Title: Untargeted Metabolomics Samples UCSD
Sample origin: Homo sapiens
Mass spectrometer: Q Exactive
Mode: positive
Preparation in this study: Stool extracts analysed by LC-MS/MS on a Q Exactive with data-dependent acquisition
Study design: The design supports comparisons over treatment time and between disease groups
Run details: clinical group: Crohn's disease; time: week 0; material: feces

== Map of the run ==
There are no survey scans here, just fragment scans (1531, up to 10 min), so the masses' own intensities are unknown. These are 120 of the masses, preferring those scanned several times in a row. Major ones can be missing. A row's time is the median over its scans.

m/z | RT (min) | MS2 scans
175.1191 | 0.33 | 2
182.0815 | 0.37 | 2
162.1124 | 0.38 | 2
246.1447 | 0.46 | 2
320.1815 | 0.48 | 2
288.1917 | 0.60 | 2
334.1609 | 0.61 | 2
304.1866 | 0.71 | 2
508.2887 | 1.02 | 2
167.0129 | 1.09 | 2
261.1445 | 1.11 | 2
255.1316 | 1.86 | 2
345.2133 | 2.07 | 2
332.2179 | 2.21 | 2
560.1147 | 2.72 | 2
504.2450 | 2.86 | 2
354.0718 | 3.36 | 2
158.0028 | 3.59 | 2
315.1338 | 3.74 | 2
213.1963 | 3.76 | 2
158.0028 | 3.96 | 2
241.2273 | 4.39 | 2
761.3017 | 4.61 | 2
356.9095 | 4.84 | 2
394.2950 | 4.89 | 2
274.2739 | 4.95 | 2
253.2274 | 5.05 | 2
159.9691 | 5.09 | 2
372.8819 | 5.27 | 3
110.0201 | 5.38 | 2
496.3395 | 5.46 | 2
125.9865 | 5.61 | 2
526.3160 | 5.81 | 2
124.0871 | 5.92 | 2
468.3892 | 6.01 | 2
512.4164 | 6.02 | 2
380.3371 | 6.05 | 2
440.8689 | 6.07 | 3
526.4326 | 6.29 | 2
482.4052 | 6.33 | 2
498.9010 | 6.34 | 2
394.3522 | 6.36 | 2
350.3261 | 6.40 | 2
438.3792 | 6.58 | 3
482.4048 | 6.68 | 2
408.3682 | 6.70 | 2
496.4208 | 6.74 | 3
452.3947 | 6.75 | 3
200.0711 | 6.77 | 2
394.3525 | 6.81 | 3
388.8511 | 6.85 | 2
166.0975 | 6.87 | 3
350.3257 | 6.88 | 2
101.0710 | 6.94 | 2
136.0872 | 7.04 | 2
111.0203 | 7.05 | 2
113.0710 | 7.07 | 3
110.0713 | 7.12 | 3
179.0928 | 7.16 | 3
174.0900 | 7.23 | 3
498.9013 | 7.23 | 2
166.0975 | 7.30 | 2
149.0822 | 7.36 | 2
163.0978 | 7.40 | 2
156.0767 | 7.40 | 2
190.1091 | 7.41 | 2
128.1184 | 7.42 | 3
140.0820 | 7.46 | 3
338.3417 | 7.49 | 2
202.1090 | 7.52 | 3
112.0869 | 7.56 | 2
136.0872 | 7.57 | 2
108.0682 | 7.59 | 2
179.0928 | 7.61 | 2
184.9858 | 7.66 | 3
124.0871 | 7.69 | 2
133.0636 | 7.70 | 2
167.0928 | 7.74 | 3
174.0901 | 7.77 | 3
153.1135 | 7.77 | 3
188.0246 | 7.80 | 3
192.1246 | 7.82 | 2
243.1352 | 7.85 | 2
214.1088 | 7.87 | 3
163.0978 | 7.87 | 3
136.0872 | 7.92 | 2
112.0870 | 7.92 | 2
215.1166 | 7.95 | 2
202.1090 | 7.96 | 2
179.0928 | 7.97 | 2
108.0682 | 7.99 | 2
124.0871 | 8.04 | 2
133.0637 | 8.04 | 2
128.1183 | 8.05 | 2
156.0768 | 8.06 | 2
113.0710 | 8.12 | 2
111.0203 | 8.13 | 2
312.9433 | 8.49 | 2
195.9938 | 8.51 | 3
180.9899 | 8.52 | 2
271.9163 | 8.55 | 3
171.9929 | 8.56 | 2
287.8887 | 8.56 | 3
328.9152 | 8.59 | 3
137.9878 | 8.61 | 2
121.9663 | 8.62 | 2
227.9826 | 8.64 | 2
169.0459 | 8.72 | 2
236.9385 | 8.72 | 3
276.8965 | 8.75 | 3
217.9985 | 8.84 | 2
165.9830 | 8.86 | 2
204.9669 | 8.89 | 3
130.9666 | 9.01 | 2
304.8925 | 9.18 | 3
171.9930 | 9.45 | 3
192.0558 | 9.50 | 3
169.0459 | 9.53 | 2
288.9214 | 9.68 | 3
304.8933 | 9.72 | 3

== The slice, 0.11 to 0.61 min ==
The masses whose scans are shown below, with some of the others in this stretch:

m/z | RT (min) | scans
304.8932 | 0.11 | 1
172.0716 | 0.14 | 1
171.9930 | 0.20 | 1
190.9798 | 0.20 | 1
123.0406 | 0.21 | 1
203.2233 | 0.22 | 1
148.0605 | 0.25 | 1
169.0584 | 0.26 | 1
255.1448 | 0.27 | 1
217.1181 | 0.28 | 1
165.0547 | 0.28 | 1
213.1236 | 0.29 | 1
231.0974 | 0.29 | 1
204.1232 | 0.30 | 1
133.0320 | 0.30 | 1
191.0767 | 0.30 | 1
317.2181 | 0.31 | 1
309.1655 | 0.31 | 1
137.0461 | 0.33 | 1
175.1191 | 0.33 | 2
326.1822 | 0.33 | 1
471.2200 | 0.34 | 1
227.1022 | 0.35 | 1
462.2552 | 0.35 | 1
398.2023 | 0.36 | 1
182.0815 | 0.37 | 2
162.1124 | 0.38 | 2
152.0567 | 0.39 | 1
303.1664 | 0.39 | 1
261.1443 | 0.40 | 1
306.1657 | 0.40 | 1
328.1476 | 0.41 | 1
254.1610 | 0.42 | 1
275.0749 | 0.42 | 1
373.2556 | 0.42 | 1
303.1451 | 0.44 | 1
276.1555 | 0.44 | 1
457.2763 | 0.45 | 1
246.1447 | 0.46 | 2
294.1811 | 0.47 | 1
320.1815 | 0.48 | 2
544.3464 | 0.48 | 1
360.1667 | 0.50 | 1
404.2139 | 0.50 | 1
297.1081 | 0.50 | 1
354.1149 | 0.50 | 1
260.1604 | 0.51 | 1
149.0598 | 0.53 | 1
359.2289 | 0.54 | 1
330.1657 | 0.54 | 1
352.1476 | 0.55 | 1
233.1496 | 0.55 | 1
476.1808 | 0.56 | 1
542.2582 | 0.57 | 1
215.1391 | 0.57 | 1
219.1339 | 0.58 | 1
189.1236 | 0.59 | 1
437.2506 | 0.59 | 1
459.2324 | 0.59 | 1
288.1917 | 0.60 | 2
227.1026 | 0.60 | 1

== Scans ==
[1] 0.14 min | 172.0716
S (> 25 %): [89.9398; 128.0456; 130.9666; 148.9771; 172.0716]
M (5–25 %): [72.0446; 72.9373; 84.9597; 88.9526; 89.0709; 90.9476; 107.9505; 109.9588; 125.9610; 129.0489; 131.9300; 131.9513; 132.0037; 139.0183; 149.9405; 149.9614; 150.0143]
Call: Ion formula C6H10N3O3+; adduct and structure open. Some main peaks are unassigned, so the spectrum may be mixed.

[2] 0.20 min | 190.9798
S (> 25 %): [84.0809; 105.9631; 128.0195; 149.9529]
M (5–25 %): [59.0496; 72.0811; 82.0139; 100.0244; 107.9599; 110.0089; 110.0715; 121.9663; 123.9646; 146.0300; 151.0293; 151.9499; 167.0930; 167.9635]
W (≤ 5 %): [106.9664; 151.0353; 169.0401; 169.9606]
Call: No confident formula. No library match.

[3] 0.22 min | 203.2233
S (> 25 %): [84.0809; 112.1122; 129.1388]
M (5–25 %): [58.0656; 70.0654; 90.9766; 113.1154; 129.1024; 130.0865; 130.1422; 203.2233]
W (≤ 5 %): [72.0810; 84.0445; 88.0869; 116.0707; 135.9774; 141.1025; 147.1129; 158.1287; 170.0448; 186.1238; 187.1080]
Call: [M+H]+ of C10H26N4, probably Spermine, NCCCNCCCCNCCCN. Class: Organonitrogen compounds.
Peak formulas, by exact mass:
- 58.0656 = C3H8N+
- 70.0654 = C4H8N+
- 72.0810 = C4H10N+
- 84.0809 = C5H10N+
- 129.1388 = C7H17N2+
- 203.2233 = C10H27N4+ (precursor)
Chance of each structure for C10H26N4 [M+H]+:
- Spermine, NCCCNCCCCNCCCN (83%)
- none of these (17%)

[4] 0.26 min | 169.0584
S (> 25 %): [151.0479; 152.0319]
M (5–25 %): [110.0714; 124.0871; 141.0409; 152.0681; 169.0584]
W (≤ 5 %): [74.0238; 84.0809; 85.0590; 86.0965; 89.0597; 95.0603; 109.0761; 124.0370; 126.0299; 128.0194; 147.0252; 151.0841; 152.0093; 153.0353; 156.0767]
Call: [M+Na]+ of C5H10N2O3, probably Glutamine, NC(=O)CCC(N)C(=O)O. Class: Carboxylic acids and derivatives.
Peak formulas, by exact mass:
- 95.0603 = C5H7N2+
- 151.0479 = C5H8N2NaO2+
- 152.0319 = C5H7NNaO3+
- 169.0584 = C5H10N2NaO3+ (precursor)
Chance of each structure for C5H10N2O3 [M+Na]+:
- Glutamine, NC(=O)CCC(N)C(=O)O (79%)
- none of these (21%)

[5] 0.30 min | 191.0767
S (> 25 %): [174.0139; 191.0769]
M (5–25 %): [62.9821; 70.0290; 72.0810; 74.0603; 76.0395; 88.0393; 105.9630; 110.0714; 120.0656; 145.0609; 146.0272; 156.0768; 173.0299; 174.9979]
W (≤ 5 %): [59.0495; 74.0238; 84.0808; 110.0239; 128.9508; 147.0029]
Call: Fragments with one fitting formula: 145.0609 C5H9N2O3+, 120.0656 C4H10NO3+, 88.0393 C3H6NO2+, 76.0395 C2H6NO2+, 74.0238 C2H4NO2+. No confident formula. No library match.

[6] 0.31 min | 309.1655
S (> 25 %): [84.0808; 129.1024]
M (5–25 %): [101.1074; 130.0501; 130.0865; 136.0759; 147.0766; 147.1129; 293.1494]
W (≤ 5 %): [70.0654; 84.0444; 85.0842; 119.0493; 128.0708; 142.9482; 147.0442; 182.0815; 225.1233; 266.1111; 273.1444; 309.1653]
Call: Ion C12H25N2O7+, likely [M+H]+ of C12H24N2O7; structure open.
Peak formulas, by exact mass:
- 84.0808 = C5H10N+
- 101.1074 = C5H13N2+
- 129.1024 = C6H13N2O+
- 130.0501 = C5H8NO3+
- 130.0865 = C6H12NO2+
- 136.0759 = C8H10NO+
- 147.0766 = C5H11N2O3+
- 147.1129 = C6H15N2O2+
- 309.1653 = C12H25N2O7+ (precursor)

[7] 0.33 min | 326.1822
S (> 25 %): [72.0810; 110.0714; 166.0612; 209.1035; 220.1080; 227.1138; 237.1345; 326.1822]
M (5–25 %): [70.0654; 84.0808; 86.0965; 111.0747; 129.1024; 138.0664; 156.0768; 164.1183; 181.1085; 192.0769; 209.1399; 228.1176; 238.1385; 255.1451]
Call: [M+H]+ of C14H23N5O4; a weak lead is CC(NC(=O)C(Cc1cnc[nH]1)NC(=O)C(N)C(C)C)C(=O)O or something close to it. Class: Polypeptides.
Peak formulas, by exact mass:
- 70.0654 = C4H8N+
- 72.0810 = C4H10N+
- 84.0808 = C5H10N+
- 86.0965 = C5H12N+
- 110.0714 = C5H8N3+
- 129.1024 = C6H13N2O+
- 138.0664 = C6H8N3O+
- 156.0768 = C6H10N3O2+
- 164.1183 = C9H14N3+
- 166.0612 = C7H8N3O2+
- 181.1085 = C8H13N4O+
- 192.0769 = C9H10N3O2+
- 209.1035 = C9H13N4O2+
- 209.1399 = C10H17N4O+
- 220.1080 = C11H14N3O2+
- 227.1138 = C9H15N4O3+
- 237.1345 = C11H17N4O2+
- 255.1451 = C11H19N4O3+
- 326.1822 = C14H24N5O4+ (precursor)

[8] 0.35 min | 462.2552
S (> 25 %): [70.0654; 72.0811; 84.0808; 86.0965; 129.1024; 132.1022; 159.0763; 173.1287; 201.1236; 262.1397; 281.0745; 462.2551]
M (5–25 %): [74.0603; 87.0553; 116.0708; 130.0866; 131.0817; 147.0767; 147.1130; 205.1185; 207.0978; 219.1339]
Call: Ion C19H36N5O8+, likely [M+H]+ of C19H35N5O8; structure open. Class: Polypeptides. A better scan would help confirm this.
Peak formulas, by exact mass:
- 70.0654 = C4H8N+
- 72.0811 = C4H10N+
- 74.0603 = C3H8NO+
- 84.0808 = C5H10N+
- 86.0965 = C5H12N+
- 87.0553 = C3H7N2O+
- 116.0708 = C5H10NO2+
- 129.1024 = C6H13N2O+
- 130.0866 = C6H12NO2+
- 131.0817 = C5H11N2O2+
- 132.1022 = C6H14NO2+
- 147.0767 = C5H11N2O3+
- 147.1130 = C6H15N2O2+
- 159.0763 = C6H11N2O3+
- 173.1287 = C8H17N2O2+
- 201.1236 = C9H17N2O3+
- 205.1185 = C8H17N2O4+
- 207.0978 = C7H15N2O5+
- 219.1339 = C9H19N2O4+
- 262.1397 = C10H20N3O5+
- 462.2551 = C19H36N5O8+ (precursor)
Chance of each structure for C19H35N5O8 [M+H]+:
- CC(C)CC(NC(=O)C(N)CO)C(=O)NC(CC(=O)O)C(=O)NC(CCCCN)C(=O)O (in silico) (7%)
- CCC(C)C(NC(=O)C(N)CO)C(=O)NC(CC(=O)O)C(=O)NC(CCCCN)C(=O)O (in silico) (5%)
- none of these (88%)

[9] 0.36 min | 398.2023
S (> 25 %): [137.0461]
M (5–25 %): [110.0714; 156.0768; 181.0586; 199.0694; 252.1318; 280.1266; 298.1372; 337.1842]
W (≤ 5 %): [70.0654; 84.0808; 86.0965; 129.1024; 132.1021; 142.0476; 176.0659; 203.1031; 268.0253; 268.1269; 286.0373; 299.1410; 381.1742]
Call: Ion C17H28N5O6+, likely [M+H]+ of C17H27N5O6; structure open. A better scan would help confirm this.
Peak formulas, by exact mass:
- 70.0654 = C4H8N+
- 86.0965 = C5H12N+
- 110.0714 = C5H8N3+
- 137.0461 = C5H5N4O+
- 156.0768 = C6H10N3O2+

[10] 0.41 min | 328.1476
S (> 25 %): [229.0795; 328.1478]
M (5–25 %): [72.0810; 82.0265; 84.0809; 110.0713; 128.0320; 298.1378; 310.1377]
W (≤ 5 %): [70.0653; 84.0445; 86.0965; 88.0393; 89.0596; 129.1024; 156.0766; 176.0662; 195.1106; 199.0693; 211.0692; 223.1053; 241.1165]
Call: Ion C12H23N3NaO6+, likely [M+Na]+ of C12H23N3O6; structure open.
Peak formulas, by exact mass:
- 70.0653 = C4H8N+
- 72.0810 = C4H10N+
- 82.0265 = C2H5NNaO+
- 84.0445 = C4H6NO+
- 84.0809 = C5H10N+
- 86.0965 = C5H12N+
- 88.0393 = C3H6NO2+
- 89.0596 = C4H9O2+
- 110.0713 = C5H8N3+
- 128.0320 = C3H7NNaO3+
- 129.1024 = C6H13N2O+
- 156.0766 = C6H10N3O2+
- 176.0662 = C5H10N3O4+
- 195.1106 = C8H16N2NaO2+
- 199.0693 = C6H12N2NaO4+
- 211.0692 = C7H12N2NaO4+
- 223.1053 = C9H16N2NaO3+
- 229.0795 = C7H14N2NaO5+
- 241.1165 = C9H18N2NaO4+
- 298.1378 = C11H21N3NaO5+
- 310.1377 = C12H21N3NaO5+
- 328.1478 = C12H23N3NaO6+ (precursor)
Chance of each structure for C12H23N3O6 [M+Na]+:
- Ser-Thr-Val, CC(C)C(NC(=O)C(NC(=O)C(N)CO)C(C)O)C(=O)O (15%)
- none of these (85%)

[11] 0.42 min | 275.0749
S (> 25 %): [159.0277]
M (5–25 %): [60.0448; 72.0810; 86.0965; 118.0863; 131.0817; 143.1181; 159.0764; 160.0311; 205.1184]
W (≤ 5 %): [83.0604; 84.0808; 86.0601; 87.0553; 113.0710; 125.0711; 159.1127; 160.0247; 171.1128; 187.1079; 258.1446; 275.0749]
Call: Ion C10H12N4NaO4+, likely [M+Na]+ of C10H12N4O4; structure open. A better scan would help confirm this.
Peak formulas, by exact mass:
- 60.0448 = C2H6NO+
- 72.0810 = C4H10N+
- 159.0277 = C5H4N4NaO+
- 159.0764 = C6H11N2O3+
- 275.0749 = C10H12N4NaO4+ (precursor)
Chance of each structure for C10H12N4O4 [M+Na]+:
- Deoxyinosine, O=c1[nH]cnc2c1ncn2C1CC(O)C(CO)O1 (23%)
- none of these (77%)

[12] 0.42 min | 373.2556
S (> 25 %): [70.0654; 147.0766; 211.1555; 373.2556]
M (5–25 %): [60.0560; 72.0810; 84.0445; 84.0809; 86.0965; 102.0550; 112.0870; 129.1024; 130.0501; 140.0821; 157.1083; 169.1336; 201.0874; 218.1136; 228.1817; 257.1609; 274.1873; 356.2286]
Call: Ion C16H33N6O4+, likely [M+H]+ of C16H32N6O4; structure open.
Peak formulas, by exact mass:
- 70.0654 = C4H8N+
- 72.0810 = C4H10N+
- 84.0445 = C4H6NO+
- 84.0809 = C5H10N+
- 86.0965 = C5H12N+
- 102.0550 = C4H8NO2+
- 112.0870 = C5H10N3+
- 129.1024 = C6H13N2O+
- 130.0501 = C5H8NO3+
- 140.0821 = C6H10N3O+
- 147.0766 = C5H11N2O3+
- 157.1083 = C6H13N4O+
- 169.1336 = C9H17N2O+
- 201.0874 = C8H13N2O4+
- 211.1555 = C10H19N4O+
- 218.1136 = C8H16N3O4+
- 228.1817 = C10H22N5O+
- 257.1609 = C11H21N4O3+
- 274.1873 = C11H24N5O3+
- 356.2286 = C16H30N5O4+
- 373.2556 = C16H33N6O4+ (precursor)
Chance of each structure for C16H32N6O4 [M+H]+:
- Arg-Val-Val, CC(C)C(NC(=O)C(NC(=O)C(N)CCCN=C(N)N)C(C)C)C(=O)O (50%)
- none of these (50%)

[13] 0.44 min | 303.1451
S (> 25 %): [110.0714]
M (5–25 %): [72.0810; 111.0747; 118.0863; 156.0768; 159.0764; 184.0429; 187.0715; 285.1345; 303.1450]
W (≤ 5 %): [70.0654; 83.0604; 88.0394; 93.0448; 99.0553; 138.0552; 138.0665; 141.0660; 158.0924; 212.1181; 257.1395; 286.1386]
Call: Ion C15H19N4O3+, likely [M+H]+ of C15H18N4O3; structure open. Class: Carboxylic acids and derivatives.
Peak formulas, by exact mass:
- 72.0810 = C4H10N+
- 110.0714 = C5H8N3+
- 118.0863 = C5H12NO2+
- 138.0665 = C6H8N3O+
- 141.0660 = C6H9N2O2+
- 156.0768 = C6H10N3O2+
- 159.0764 = C6H11N2O3+
- 257.1395 = C14H17N4O+
- 285.1345 = C15H17N4O2+
- 303.1450 = C15H19N4O3+ (precursor)
Chance of each structure for C15H18N4O3 [M+H]+:
- Histidinyl-Phenylalanine, NC(Cc1cnc[nH]1)C(=O)NC(Cc1ccccc1)C(=O)O (47%)
- none of these (53%)

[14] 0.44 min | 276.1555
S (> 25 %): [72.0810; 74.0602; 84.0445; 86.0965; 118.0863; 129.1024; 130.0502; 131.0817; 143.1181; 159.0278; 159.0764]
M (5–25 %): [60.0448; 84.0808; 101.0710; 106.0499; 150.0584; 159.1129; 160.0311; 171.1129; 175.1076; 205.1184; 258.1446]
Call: Ion C11H22N3O5+, likely [M+H]+ of C11H21N3O5; structure open. Class: Polypeptides.
Peak formulas, by exact mass:
- 60.0448 = C2H6NO+
- 72.0810 = C4H10N+
- 74.0602 = C3H8NO+
- 84.0445 = C4H6NO+
- 84.0808 = C5H10N+
- 86.0965 = C5H12N+
- 101.0710 = C4H9N2O+
- 106.0499 = C3H8NO3+
- 118.0863 = C5H12NO2+
- 129.1024 = C6H13N2O+
- 130.0502 = C5H8NO3+
- 131.0817 = C5H11N2O2+
- 143.1181 = C7H15N2O+
- 159.0278 = C4H5N3O4+•
- 159.0764 = C6H11N2O3+
- 159.1129 = C7H15N2O2+
- 171.1129 = C8H15N2O2+
- 175.1076 = C7H15N2O3+
- 205.1184 = C8H17N2O4+
- 258.1446 = C11H20N3O4+
Chance of each structure for C11H21N3O5 [M+H]+:
- Gly-Leu-Ser, CC(C)CC(NC(=O)CN)C(=O)NC(CO)C(=O)O (15%)
- none of these (85%)

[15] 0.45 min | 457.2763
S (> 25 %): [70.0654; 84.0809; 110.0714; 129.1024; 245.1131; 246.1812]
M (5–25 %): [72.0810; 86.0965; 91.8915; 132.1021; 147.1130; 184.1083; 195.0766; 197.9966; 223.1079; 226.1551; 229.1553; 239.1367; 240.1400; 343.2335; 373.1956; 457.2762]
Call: Fragments with one fitting formula: 147.1130 C6H15N2O2+, 132.1021 C6H14NO2+, 129.1024 C6H13N2O+, 110.0714 C5H8N3+, 86.0965 C5H12N+, 84.0809 C5H10N+, 72.0810 C4H10N+, 70.0654 C4H8N+. No confident formula. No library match.

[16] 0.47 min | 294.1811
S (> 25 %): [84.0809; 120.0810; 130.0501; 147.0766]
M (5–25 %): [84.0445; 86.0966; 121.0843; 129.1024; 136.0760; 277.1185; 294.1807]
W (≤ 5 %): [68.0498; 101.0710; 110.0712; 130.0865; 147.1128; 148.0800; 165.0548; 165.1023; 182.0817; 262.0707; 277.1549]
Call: Ion formula C15H24N3O3+; adduct and structure open. Class: Carboxylic acids and derivatives.
Peak formulas, by exact mass:
- 68.0498 = C4H6N+
- 84.0445 = C4H6NO+
- 84.0809 = C5H10N+
- 86.0966 = C5H12N+
- 101.0710 = C4H9N2O+
- 120.0810 = C8H10N+
- 129.1024 = C6H13N2O+
- 130.0501 = C5H8NO3+
- 136.0760 = C8H10NO+
- 147.0766 = C5H11N2O3+
- 147.1128 = C6H15N2O2+
- 165.1023 = C9H13N2O+
- 294.1807 = C15H24N3O3+ (precursor)

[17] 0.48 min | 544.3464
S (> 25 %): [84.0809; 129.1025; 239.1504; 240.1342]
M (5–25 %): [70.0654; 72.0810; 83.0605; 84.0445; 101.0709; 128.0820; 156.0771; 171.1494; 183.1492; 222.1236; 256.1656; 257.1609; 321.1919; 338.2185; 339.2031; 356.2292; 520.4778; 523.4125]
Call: Fragments with one fitting formula: 171.1494 C9H19N2O+, 156.0771 C6H10N3O2+, 129.1025 C6H13N2O+, 128.0820 C5H10N3O+, 101.0709 C4H9N2O+, 84.0809 C5H10N+, 84.0445 C4H6NO+, 83.0605 C4H7N2+, 72.0810 C4H10N+, 70.0654 C4H8N+. No confident formula. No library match.

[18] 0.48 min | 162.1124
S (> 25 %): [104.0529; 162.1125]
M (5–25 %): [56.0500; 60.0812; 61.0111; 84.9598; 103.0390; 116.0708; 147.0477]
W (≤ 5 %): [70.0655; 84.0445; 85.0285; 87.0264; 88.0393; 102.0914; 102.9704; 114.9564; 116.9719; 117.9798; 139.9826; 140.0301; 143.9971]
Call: Ion formula C7H16NO3+; adduct and structure open.
Peak formulas, by exact mass:
- 56.0500 = C3H6N+
- 60.0812 = C3H10N+
- 85.0285 = C4H5O2+
- 88.0393 = C3H6NO2+
- 102.0914 = C5H12NO+
- 103.0390 = C4H7O3+
- 116.0708 = C5H10NO2+
- 162.1125 = C7H16NO3+ (precursor)

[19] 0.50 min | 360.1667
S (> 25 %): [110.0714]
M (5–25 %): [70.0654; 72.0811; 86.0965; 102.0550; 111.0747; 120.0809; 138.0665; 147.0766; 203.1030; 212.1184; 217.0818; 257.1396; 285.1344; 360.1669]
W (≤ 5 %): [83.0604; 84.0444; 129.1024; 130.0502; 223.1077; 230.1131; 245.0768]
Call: [M+H]+ of C17H21N5O4; probably NC(Cc1cnc[nH]1)C(=O)NC(Cc1ccccc1)C(=O)NCC(=O)O or a near isomer. Class: Polypeptides.
Peak formulas, by exact mass:
- 70.0654 = C4H8N+
- 72.0811 = C4H10N+
- 83.0604 = C4H7N2+
- 84.0444 = C4H6NO+
- 86.0965 = C5H12N+
- 102.0550 = C4H8NO2+
- 110.0714 = C5H8N3+
- 120.0809 = C8H10N+
- 130.0502 = C5H8NO3+
- 138.0665 = C6H8N3O+
- 147.0766 = C5H11N2O3+
- 203.1030 = C8H15N2O4+
- 212.1184 = C13H14N3+
- 223.1077 = C11H15N2O3+
- 230.1131 = C9H16N3O4+
- 257.1396 = C14H17N4O+
- 285.1344 = C15H17N4O2+
- 360.1669 = C17H22N5O4+ (precursor)

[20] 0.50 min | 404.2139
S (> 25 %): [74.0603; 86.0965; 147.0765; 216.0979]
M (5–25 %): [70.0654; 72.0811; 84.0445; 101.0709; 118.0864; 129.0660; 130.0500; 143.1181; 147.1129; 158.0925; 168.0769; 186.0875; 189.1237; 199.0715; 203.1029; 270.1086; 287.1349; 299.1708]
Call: Ion C16H30N5O7+, likely [M+H]+ of C16H29N5O7; structure open. Class: Polypeptides.
Peak formulas, by exact mass:
- 70.0654 = C4H8N+
- 72.0811 = C4H10N+
- 74.0603 = C3H8NO+
- 84.0445 = C4H6NO+
- 86.0965 = C5H12N+
- 101.0709 = C4H9N2O+
- 118.0864 = C5H12NO2+
- 129.0660 = C5H9N2O2+
- 130.0500 = C5H8NO3+
- 143.1181 = C7H15N2O+
- 147.0765 = C5H11N2O3+
- 147.1129 = C6H15N2O2+
- 158.0925 = C6H12N3O2+
- 168.0769 = C7H10N3O2+
- 186.0875 = C7H12N3O3+
- 189.1237 = C8H17N2O3+
- 199.0715 = C8H11N2O4+
- 203.1029 = C8H15N2O4+
- 216.0979 = C8H14N3O4+
- 270.1086 = C11H16N3O5+
- 287.1349 = C11H19N4O5+
- 299.1708 = C13H23N4O4+

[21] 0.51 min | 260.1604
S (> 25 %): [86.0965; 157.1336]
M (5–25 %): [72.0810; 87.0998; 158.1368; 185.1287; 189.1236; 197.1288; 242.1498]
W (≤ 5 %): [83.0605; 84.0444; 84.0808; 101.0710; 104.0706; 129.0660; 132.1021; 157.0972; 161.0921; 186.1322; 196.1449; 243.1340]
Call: Ion C11H22N3O4+, likely [M+H]+ of C11H21N3O4; structure open.
Peak formulas, by exact mass:
- 72.0810 = C4H10N+
- 86.0965 = C5H12N+
- 157.1336 = C8H17N2O+
- 185.1287 = C9H17N2O2+
- 189.1236 = C8H17N2O3+
- 197.1288 = C10H17N2O2+
- 242.1498 = C11H20N3O3+

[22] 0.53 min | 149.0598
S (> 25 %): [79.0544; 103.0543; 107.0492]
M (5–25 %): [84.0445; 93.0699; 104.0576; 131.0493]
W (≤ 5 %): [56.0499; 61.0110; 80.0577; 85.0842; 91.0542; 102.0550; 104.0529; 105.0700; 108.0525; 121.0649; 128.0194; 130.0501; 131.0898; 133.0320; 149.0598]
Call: Ion C9H9O2+, likely [M+H]+ of C9H8O2; structure open.
Peak formulas, by exact mass:
- 79.0544 = C6H7+
- 93.0699 = C7H9+
- 103.0543 = C8H7+
- 107.0492 = C7H7O+
- 121.0649 = C8H9O+
- 131.0493 = C9H7O+
- 149.0598 = C9H9O2+ (precursor)

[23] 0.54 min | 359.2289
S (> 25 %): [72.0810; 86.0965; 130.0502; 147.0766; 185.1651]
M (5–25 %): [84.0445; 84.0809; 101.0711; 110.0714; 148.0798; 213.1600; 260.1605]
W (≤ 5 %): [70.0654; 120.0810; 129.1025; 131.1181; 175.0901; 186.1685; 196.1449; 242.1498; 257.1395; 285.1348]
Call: Ion C16H31N4O5+, likely [M+H]+ of C16H30N4O5; structure open. Class: Polypeptides.
Peak formulas, by exact mass:
- 72.0810 = C4H10N+
- 84.0445 = C4H6NO+
- 84.0809 = C5H10N+
- 86.0965 = C5H12N+
- 101.0711 = C4H9N2O+
- 110.0714 = C5H8N3+
- 130.0502 = C5H8NO3+
- 147.0766 = C5H11N2O3+
- 185.1651 = C10H21N2O+
- 213.1600 = C11H21N2O2+
- 260.1605 = C11H22N3O4+
Chance of each structure for C16H30N4O5 [M+H]+:
- Val-Leu-Gln, CC(C)CC(NC(=O)C(N)C(C)C)C(=O)NC(CCC(N)=O)C(=O)O (21%)
- Val-Ile-Gln, CCC(C)C(NC(=O)C(N)C(C)C)C(=O)NC(CCC(N)=O)C(=O)O (12%)
- none of these (67%)

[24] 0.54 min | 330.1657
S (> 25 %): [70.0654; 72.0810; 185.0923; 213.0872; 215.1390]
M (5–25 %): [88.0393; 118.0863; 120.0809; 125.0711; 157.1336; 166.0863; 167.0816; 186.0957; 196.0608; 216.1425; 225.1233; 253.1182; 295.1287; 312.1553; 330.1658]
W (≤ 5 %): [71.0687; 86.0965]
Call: [M+H]+ of C14H23N3O6; a weak lead is Asp-Pro-Val, CC(C)C(NC(=O)C1CCCN1C(=O)C(N)CC(=O)O)C(=O)O or something close to it. Class: Carboxylic acids and derivatives.
Peak formulas, by exact mass:
- 70.0654 = C4H8N+
- 72.0810 = C4H10N+
- 86.0965 = C5H12N+
- 88.0393 = C3H6NO2+
- 118.0863 = C5H12NO2+
- 120.0809 = C8H10N+
- 125.0711 = C6H9N2O+
- 157.1336 = C8H17N2O+
- 166.0863 = C9H12NO2+
- 167.0816 = C8H11N2O2+
- 185.0923 = C8H13N2O3+
- 196.0608 = C9H10NO4+
- 213.0872 = C9H13N2O4+
- 215.1390 = C10H19N2O3+
- 225.1233 = C11H17N2O3+
- 253.1182 = C12H17N2O4+
- 295.1287 = C14H19N2O5+
- 312.1553 = C14H22N3O5+
- 330.1658 = C14H24N3O6+ (precursor)

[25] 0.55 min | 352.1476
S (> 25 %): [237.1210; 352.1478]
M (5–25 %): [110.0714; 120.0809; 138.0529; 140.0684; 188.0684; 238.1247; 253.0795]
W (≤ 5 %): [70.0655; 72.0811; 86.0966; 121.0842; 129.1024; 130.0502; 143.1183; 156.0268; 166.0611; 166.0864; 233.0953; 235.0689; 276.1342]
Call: Elutes with scan 24, and together they fit one molecule, C14H23N3O6, as [M+H]+ there and [M+Na]+ here. So this ion is probably C14H23N3NaO6+.
Peak formulas, by exact mass:
- 70.0655 = C4H8N+
- 110.0714 = C5H8N3+
- 120.0809 = C8H10N+
- 138.0529 = C5H9NNaO2+
- 140.0684 = C5H11NNaO2+
- 188.0684 = C9H11NNaO2+
- 237.1210 = C10H18N2NaO3+
- 253.0795 = C9H14N2NaO5+
- 352.1478 = C14H23N3NaO6+ (precursor)
Chance of each structure for C14H23N3O6 [M+Na]+:
- Asp-Pro-Val, CC(C)C(NC(=O)C1CCCN1C(=O)C(N)CC(=O)O)C(=O)O (20%)
- none of these (80%)

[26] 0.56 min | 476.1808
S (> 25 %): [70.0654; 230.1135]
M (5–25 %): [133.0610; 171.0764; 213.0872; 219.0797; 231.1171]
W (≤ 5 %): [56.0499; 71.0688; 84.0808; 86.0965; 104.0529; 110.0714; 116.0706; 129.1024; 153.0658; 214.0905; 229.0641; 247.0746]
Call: Ion formula C18H30N5O8S+; adduct and structure open.
Peak formulas, by exact mass:
- 70.0654 = C4H8N+
- 133.0610 = C4H9N2O3+
- 171.0764 = C7H11N2O3+
- 213.0872 = C9H13N2O4+
- 230.1135 = C9H16N3O4+

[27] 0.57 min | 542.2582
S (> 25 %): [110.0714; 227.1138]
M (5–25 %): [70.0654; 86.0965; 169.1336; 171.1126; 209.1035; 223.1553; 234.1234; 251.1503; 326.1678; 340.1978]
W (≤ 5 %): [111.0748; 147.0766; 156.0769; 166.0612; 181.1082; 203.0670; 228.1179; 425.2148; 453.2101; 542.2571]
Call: Fragments with one fitting formula: 171.1126 C8H15N2O2+, 169.1336 C9H17N2O+, 110.0714 C5H8N3+, 86.0965 C5H12N+, 70.0654 C4H8N+. Tentative formulas, best first: C25H37N5NaO7+ 0.12. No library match.

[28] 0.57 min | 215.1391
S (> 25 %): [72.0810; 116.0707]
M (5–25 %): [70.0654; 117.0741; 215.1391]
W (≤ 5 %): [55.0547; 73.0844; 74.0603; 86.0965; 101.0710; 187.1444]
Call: Putatively Valylproline (C10H18N2O3, [M+H]+): CC(C)C(N)C(=O)N1CCCC1C(=O)O No standard was run, so an isomer is possible.
Peak formulas, by exact mass:
- 55.0547 = C4H7+
- 70.0654 = C4H8N+ pyrrolinium (proline/pyrrolidine immonium)
- 72.0810 = C4H10N+ valine immonium
- 74.0603 = C3H8NO+
- 86.0965 = C5H12N+
- 116.0707 = C5H10NO2+
- 215.1391 = C10H19N2O3+ (precursor)

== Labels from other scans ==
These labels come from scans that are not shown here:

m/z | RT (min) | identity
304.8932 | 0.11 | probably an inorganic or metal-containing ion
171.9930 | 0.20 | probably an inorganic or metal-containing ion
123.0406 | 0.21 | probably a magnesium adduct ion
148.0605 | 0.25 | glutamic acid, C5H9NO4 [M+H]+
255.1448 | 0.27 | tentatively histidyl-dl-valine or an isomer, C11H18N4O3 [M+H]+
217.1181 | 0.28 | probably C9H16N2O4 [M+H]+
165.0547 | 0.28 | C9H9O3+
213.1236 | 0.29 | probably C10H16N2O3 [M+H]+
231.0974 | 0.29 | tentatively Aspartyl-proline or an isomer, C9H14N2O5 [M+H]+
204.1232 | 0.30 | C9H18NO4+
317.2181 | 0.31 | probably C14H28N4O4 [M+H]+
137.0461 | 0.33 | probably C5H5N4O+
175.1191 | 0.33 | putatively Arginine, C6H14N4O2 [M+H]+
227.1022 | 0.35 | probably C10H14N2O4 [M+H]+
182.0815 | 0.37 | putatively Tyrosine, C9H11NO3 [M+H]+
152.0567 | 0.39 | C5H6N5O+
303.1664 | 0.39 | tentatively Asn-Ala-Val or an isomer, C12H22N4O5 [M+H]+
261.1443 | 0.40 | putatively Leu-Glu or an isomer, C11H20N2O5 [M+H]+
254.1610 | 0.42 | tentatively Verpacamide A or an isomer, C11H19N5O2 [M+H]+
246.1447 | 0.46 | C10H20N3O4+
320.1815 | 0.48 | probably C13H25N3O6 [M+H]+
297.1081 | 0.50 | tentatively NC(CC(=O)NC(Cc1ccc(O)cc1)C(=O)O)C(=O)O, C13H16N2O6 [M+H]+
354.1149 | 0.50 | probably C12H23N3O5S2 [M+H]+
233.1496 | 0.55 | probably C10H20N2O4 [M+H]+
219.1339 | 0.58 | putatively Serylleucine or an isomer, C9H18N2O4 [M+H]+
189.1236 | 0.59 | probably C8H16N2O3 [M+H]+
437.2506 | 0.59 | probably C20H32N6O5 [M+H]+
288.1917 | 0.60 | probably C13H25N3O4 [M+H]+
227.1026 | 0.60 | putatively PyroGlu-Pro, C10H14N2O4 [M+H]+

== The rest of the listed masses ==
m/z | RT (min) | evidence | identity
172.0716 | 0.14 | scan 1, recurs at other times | probably C6H10N3O3+ (the spectrum may be mixed) (perhaps background, or a peak's tail)
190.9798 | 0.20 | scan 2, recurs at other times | not assigned (perhaps background, or a peak's tail)
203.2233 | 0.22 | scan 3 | likely Spermine, C10H26N4 [M+H]+
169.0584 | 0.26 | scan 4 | likely Glutamine, C5H10N2O3 [M+Na]+
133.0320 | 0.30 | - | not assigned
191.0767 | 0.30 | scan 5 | not assigned
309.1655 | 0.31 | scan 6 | probably C12H24N2O7 [M+H]+
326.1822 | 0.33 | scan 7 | tentatively CC(NC(=O)C(Cc1cnc[nH]1)NC(=O)C(N)C(C)C)C(=O)O or an isomer, C14H23N5O4 [M+H]+
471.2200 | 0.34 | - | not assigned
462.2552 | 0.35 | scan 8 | probably C19H35N5O8 [M+H]+
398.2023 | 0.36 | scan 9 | probably C17H27N5O6 [M+H]+
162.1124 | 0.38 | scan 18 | C7H16NO3+
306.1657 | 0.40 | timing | probably [M+H]+ of the molecule that gives 328.1476 (C12H23N3O6)
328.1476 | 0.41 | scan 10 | probably C12H23N3O6 [M+Na]+
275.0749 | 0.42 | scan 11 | probably C10H12N4O4 [M+Na]+
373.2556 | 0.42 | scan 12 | probably C16H32N6O4 [M+H]+
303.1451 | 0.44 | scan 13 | probably C15H18N4O3 [M+H]+
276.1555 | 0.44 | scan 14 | probably C11H21N3O5 [M+H]+
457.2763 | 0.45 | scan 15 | not assigned
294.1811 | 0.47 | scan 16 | C15H24N3O3+
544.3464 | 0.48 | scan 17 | not assigned
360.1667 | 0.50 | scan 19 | likely NC(Cc1cnc[nH]1)C(=O)NC(Cc1ccccc1)C(=O)NCC(=O)O or an isomer, C17H21N5O4 [M+H]+
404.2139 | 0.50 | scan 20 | probably C16H29N5O7 [M+H]+
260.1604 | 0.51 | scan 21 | probably C11H21N3O4 [M+H]+
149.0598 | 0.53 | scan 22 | probably C9H8O2 [M+H]+
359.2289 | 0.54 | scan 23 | probably C16H30N4O5 [M+H]+
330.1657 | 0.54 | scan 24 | tentatively Asp-Pro-Val or an isomer, C14H23N3O6 [M+H]+
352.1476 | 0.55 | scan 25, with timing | probably [M+Na]+ of the molecule that gives 330.1657 (tentatively Asp-Pro-Val or an isomer)
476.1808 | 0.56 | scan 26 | C18H30N5O8S+
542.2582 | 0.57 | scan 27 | not assigned
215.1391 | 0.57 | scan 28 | putatively Valylproline, C10H18N2O3 [M+H]+
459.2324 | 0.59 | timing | probably [M+Na]+ of the molecule that gives 437.2506 (C20H32N6O5)

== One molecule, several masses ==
- At 0.41 min, 2 masses probably come from one molecule, C12H23N3O6: 328.1476 [M+Na]+ and 306.1657 [M+H]+.
- At 0.54 min, 2 masses probably come from one molecule, tentatively Asp-Pro-Val or an isomer (C14H23N3O6): 330.1657 [M+H]+ and 352.1476 [M+Na]+.
- At 0.59 min, 2 masses probably come from one molecule, C20H32N6O5: 437.2506 [M+H]+ and 459.2324 [M+Na]+.